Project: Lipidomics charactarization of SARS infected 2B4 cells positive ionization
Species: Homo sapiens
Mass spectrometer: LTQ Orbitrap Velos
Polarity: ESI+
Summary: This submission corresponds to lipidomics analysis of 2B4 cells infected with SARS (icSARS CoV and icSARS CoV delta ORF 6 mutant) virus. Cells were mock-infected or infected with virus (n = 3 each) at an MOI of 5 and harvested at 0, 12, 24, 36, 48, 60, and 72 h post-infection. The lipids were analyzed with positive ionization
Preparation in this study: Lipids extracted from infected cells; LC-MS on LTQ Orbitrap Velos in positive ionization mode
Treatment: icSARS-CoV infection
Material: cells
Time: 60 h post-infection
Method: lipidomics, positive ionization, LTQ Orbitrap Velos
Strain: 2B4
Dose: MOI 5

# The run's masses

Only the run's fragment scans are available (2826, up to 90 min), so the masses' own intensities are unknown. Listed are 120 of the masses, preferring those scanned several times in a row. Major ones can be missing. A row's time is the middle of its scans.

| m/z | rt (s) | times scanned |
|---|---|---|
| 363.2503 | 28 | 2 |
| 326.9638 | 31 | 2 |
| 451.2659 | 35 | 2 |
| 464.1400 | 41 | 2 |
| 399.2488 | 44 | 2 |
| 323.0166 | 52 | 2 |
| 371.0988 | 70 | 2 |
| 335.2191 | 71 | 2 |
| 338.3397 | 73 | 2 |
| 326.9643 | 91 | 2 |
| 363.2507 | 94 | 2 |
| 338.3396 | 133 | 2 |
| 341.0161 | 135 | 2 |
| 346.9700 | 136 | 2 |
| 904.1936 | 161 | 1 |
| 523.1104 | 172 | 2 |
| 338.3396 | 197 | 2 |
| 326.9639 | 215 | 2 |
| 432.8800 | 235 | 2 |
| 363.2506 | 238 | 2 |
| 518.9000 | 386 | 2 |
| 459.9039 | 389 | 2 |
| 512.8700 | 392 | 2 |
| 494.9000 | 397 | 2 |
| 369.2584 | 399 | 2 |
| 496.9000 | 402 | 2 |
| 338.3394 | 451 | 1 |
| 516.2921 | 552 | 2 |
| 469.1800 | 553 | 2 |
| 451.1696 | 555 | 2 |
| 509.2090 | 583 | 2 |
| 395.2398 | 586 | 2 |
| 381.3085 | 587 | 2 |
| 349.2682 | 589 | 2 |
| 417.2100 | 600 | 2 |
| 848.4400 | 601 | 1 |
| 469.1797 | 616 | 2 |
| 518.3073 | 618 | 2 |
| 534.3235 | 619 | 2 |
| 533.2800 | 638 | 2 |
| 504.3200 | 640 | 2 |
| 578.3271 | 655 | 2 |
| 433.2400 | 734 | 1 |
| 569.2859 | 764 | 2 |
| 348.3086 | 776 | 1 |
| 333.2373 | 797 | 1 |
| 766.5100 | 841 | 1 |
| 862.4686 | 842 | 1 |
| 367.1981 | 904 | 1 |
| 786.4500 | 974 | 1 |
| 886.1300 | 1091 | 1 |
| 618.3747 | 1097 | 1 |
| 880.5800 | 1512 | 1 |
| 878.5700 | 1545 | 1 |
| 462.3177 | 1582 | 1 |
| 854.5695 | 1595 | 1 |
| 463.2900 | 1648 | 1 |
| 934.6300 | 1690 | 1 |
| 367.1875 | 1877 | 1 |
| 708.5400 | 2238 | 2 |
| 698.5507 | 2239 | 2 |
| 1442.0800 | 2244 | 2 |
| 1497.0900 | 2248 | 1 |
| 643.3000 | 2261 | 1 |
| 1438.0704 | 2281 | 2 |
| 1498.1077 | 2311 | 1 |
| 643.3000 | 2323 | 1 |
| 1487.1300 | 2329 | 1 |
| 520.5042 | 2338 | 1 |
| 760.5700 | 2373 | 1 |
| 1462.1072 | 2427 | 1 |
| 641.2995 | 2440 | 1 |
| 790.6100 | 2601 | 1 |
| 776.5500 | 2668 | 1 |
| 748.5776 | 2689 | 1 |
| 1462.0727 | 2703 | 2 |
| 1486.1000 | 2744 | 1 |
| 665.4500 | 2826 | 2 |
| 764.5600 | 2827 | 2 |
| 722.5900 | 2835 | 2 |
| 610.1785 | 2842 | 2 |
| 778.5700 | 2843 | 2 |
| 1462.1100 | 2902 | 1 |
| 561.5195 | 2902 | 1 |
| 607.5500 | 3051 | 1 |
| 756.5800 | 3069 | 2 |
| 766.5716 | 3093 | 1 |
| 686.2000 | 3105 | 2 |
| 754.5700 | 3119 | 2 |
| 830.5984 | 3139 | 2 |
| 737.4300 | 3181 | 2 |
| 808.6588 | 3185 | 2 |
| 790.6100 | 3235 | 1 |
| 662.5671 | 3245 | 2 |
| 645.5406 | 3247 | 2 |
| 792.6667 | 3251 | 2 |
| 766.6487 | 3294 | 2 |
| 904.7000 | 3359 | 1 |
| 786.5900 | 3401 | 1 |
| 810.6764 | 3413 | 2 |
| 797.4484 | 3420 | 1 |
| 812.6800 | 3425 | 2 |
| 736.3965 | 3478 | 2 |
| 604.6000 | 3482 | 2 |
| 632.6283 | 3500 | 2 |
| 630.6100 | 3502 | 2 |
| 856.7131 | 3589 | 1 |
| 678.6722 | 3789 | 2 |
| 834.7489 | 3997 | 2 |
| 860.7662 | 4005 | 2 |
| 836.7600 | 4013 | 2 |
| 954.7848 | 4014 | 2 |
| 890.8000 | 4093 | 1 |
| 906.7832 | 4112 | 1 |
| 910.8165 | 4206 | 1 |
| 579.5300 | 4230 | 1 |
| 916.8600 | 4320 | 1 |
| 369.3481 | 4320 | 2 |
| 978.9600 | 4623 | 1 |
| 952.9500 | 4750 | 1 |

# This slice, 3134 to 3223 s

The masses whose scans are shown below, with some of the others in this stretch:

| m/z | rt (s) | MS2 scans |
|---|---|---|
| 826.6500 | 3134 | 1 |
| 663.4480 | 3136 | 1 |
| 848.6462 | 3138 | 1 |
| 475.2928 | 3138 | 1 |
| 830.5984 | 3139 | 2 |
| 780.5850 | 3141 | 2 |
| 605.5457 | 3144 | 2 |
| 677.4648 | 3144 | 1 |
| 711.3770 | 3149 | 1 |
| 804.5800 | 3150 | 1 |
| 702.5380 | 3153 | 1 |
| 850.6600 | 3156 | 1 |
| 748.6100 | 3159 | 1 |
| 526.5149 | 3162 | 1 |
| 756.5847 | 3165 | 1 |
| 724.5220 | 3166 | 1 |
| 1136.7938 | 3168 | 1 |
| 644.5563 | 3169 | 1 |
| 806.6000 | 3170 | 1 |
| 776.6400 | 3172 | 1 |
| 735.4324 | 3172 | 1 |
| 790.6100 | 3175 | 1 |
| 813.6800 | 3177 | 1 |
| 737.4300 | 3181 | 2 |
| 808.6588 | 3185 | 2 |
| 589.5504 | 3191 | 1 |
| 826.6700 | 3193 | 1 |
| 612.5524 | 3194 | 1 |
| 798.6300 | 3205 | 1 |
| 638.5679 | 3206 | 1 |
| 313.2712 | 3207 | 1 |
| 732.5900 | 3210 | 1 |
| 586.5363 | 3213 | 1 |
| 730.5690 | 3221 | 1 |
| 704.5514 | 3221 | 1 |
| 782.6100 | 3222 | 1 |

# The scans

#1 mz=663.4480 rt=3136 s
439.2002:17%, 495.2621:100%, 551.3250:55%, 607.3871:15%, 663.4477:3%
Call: [M+H]+ of Tris(2,4-di-tert-butylphenyl)phosphate (C42H63O4P); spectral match. CC(C)(C)c1ccc(OP(=O)(Oc2ccc(C(C)(C)C)cc2C(C)(C)C)Oc2ccc(C(C)(C)C)cc2C(C)(C)C)c(C(C)(C)C)c1 Stereochemistry is not determined.
Peak assignments:
  663.4477 C42H64O4P+ (precursor)
  607.3871 C38H56O4P+ loss of C4H8
  551.3250 C34H48O4P+
  495.2621 C30H40O4P+
  439.2002 C26H32O4P+

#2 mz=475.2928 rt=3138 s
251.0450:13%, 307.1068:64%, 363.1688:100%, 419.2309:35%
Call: C28H44O4P+; most likely C28H43O4P as [M+H]+. No structure assigned. (p = 0.99).
Peak assignments:
  419.2309 C24H36O4P+ loss of C4H8
  363.1688 C20H28O4P+
  307.1068 C16H20O4P+
  251.0450 C12H12O4P+
Ranked candidates for C28H43O4P [M+H]+:
  bis(2,4-ditert-butylphenyl) hydrogen phosphate, CC(C)(C)c1ccc(OP(=O)(O)Oc2ccc(C(C)(C)C)cc2C(C)(C)C)c(C(C)(C)C)c1: 0.36
  something else: 0.64

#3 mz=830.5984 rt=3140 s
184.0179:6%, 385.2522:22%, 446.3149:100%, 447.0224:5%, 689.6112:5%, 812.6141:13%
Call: Ion formula probably C49H85NO7P+. A better scan would help confirm this. (p = 0.79)

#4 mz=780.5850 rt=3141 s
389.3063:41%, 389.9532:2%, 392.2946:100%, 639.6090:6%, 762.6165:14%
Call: Ion formula probably C45H83NO7P+. A better scan would help confirm this. (p = 0.76).
Peak assignments:
  639.6090 C44H79O2+

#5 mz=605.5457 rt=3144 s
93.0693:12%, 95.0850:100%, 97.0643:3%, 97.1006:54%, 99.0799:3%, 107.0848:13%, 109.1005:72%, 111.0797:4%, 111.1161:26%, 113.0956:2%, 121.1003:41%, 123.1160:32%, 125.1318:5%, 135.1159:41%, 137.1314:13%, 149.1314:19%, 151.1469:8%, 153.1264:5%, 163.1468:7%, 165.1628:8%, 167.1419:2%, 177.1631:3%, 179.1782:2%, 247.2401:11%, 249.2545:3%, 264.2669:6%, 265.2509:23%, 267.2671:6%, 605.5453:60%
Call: C39H73O4+; most likely C39H74O5 as [M+H-H2O]+. No structure assigned. (p = 0.95). Class: Glycerolipids.
Peak assignments:
  605.5453 C39H73O4+ (precursor)
  267.2671 C18H35O+
  265.2509 C18H33O+
  247.2401 C18H31+
  165.1628 C12H21+
  163.1468 C12H19+
  153.1264 C10H17O+
  151.1469 C11H19+
  149.1314 C11H17+
  137.1314 C10H17+
  135.1159 C10H15+
  125.1318 C9H17+
  123.1160 C9H15+
  121.1003 C9H13+
  111.1161 C8H15+
  109.1005 C8H13+
  107.0848 C8H11+
  97.1006 C7H13+
  95.0850 C7H11+
  93.0693 C7H9+

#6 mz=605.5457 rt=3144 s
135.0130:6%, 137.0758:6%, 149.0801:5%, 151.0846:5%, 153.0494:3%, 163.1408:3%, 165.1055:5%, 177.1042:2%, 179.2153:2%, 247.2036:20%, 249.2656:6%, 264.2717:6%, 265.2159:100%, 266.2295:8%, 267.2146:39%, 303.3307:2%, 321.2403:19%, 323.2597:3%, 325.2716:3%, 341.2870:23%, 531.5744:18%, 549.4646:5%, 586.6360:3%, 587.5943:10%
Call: Ion formula probably C39H73O4+. (p = 0.58).
Peak assignments:
  321.2403 C20H33O3+
  265.2159 C17H29O2+
  247.2036 C17H27O+
  149.0801 C6H13O4+

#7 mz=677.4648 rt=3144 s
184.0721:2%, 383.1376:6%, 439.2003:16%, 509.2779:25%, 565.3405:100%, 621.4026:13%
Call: Ion formula probably C43H66O4P+. (p = 0.52).
Peak assignments:
  621.4026 C39H58O4P+ loss of C4H8
  565.3405 C35H50O4P+
  509.2779 C31H42O4P+
  439.2003 C26H32O4P+
  383.1376 C22H24O4P+

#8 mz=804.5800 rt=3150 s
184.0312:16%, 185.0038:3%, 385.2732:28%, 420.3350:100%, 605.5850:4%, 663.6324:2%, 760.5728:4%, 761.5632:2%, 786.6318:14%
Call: Ion formula probably C47H83NO7P+. A better scan would help confirm this. (p = 0.87)

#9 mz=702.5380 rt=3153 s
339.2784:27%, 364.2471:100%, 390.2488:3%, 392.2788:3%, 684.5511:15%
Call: Ion formula probably C39H77NO7P+. (p = 0.87). Class: Glycerophospholipids. A better scan would help confirm this.
Peak assignments:
  364.2471 C21H34NO4+

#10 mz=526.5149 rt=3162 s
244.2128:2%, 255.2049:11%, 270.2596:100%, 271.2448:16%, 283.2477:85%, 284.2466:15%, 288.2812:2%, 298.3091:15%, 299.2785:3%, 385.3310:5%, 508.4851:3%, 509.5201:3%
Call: Ion formula C33H68NO3+; adduct and structure open. A better scan would help confirm this.

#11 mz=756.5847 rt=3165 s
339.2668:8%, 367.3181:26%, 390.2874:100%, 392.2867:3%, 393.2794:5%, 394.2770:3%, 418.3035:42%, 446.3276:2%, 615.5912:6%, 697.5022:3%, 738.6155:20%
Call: Ion formula probably C43H83NO7P+. A better scan would help confirm this. (p = 0.69).
Peak assignments:
  418.3035 C22H45NO4P+
  367.3181 C23H43O3+

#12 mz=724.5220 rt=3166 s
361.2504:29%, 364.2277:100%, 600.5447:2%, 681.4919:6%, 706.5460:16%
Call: Ion formula probably C41H75NO7P+. A better scan would help confirm this. (p = 0.80)

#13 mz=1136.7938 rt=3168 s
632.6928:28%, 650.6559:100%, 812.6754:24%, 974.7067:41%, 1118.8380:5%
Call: C60H114NO18+; most likely C60H113NO18 as [M+H]+. No structure assigned. A better scan would help confirm this. (p = 0.76).
Peak assignments:
  974.7067 C53H100NO14+
  650.6559 C46H84N+
Ranked candidates for C60H113NO18 [M+H]+:
  CCCCCCCCCCCCCC=CC(O)C(COC1OC(CO)C(OC2OC(CO)C(OC3OC(CO)C(O)C(O)C3O)C(O)C2O)C(O)C1O)NC(=O)CCCCCCCCCCCCCCCCCCCCCCC: 0.19
  Gb3Cer d18:0/24:1, CCCCCCCCC=CCCCCCCCCCCCCCC(=O)NC(COC1OC(CO)C(OC2OC(CO)C(OC3OC(CO)C(O)C(O)C3O)C(O)C2O)C(O)C1O)C(O)CCCCCCCCCCCCCCC: 0.05
  CCCCCCCCCCCCCC=CC(O)C(COC1OC(CO)C(O)C(OC2OC(CO)C(O)C(O)C2O)C1OC1OC(CO)C(O)C(O)C1O)NC(=O)CCCCCCCCCCCCCCCCCCCCCCC: 0.04
  iGb3Cer d18:0/24:1, CCCCCCCCC=CCCCCCCCCCCCCCC(=O)NC(COC1OC(CO)C(OC2OC(CO)C(O)C(OC3OC(CO)C(O)C(O)C3O)C2O)C(O)C1O)C(O)CCCCCCCCCCCCCCC: 0.04
  something else: 0.68

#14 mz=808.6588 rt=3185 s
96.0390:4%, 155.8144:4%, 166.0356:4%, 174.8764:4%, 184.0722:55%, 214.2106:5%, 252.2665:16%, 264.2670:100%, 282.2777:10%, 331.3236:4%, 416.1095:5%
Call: Level 3: HexCer 18:1;O2/24:2 | C48H89NO8 | [M+H]+. Double-bond positions are not determined.
Peak assignments:
  282.2777 C18H36NO+
  264.2670 C18H34N+
  252.2665 C17H34N+

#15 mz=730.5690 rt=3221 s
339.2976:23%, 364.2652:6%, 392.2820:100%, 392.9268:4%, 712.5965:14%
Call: Ion formula C41H81NO7P+; adduct and structure open. (p = 0.96)

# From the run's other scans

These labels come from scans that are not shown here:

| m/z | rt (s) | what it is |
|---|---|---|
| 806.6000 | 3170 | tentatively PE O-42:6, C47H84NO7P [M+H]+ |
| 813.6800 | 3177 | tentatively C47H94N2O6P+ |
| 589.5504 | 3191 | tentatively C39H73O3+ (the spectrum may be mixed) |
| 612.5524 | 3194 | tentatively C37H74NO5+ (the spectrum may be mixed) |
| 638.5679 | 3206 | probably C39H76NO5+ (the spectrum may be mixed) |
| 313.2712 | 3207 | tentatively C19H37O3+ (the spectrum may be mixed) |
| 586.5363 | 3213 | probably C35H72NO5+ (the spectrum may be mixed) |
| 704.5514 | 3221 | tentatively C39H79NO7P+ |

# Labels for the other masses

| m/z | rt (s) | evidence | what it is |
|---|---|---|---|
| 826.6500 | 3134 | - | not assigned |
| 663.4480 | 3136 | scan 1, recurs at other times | putatively Tris(2,4-di-tert-butylphenyl)phosphate, C42H63O4P [M+H]+, usually a lab contaminant (perhaps background, or a peak's tail) |
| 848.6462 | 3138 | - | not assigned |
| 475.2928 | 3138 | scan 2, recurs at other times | probably C28H43O4P [M+H]+ (perhaps background, or a peak's tail) |
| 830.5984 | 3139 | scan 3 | tentatively C49H85NO7P+ |
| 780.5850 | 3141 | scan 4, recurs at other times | tentatively C45H83NO7P+ (perhaps background, or a peak's tail) |
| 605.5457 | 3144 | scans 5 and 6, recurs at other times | probably C39H74O5 [M+H-H2O]+ (perhaps background, or a peak's tail) |
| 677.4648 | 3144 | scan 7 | tentatively C43H66O4P+ |
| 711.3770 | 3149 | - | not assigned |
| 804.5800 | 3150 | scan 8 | tentatively C47H83NO7P+ |
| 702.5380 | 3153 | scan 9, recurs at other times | tentatively C39H77NO7P+ (perhaps background, or a peak's tail) |
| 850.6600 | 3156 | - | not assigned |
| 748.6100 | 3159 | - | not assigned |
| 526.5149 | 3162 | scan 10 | probably C33H68NO3+ |
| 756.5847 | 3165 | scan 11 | tentatively C43H83NO7P+ |
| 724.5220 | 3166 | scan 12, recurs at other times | tentatively C41H75NO7P+ (perhaps background, or a peak's tail) |
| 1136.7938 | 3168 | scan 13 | probably C60H113NO18 [M+H]+ |
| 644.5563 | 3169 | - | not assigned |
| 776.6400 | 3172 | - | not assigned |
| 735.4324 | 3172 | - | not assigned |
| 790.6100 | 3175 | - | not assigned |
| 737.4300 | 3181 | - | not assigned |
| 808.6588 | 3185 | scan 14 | HexCer 18:1;O2/24:2, C48H89NO8 [M+H]+ |
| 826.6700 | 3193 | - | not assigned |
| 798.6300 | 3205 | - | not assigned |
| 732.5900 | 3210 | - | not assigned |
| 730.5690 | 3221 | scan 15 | C41H81NO7P+ |
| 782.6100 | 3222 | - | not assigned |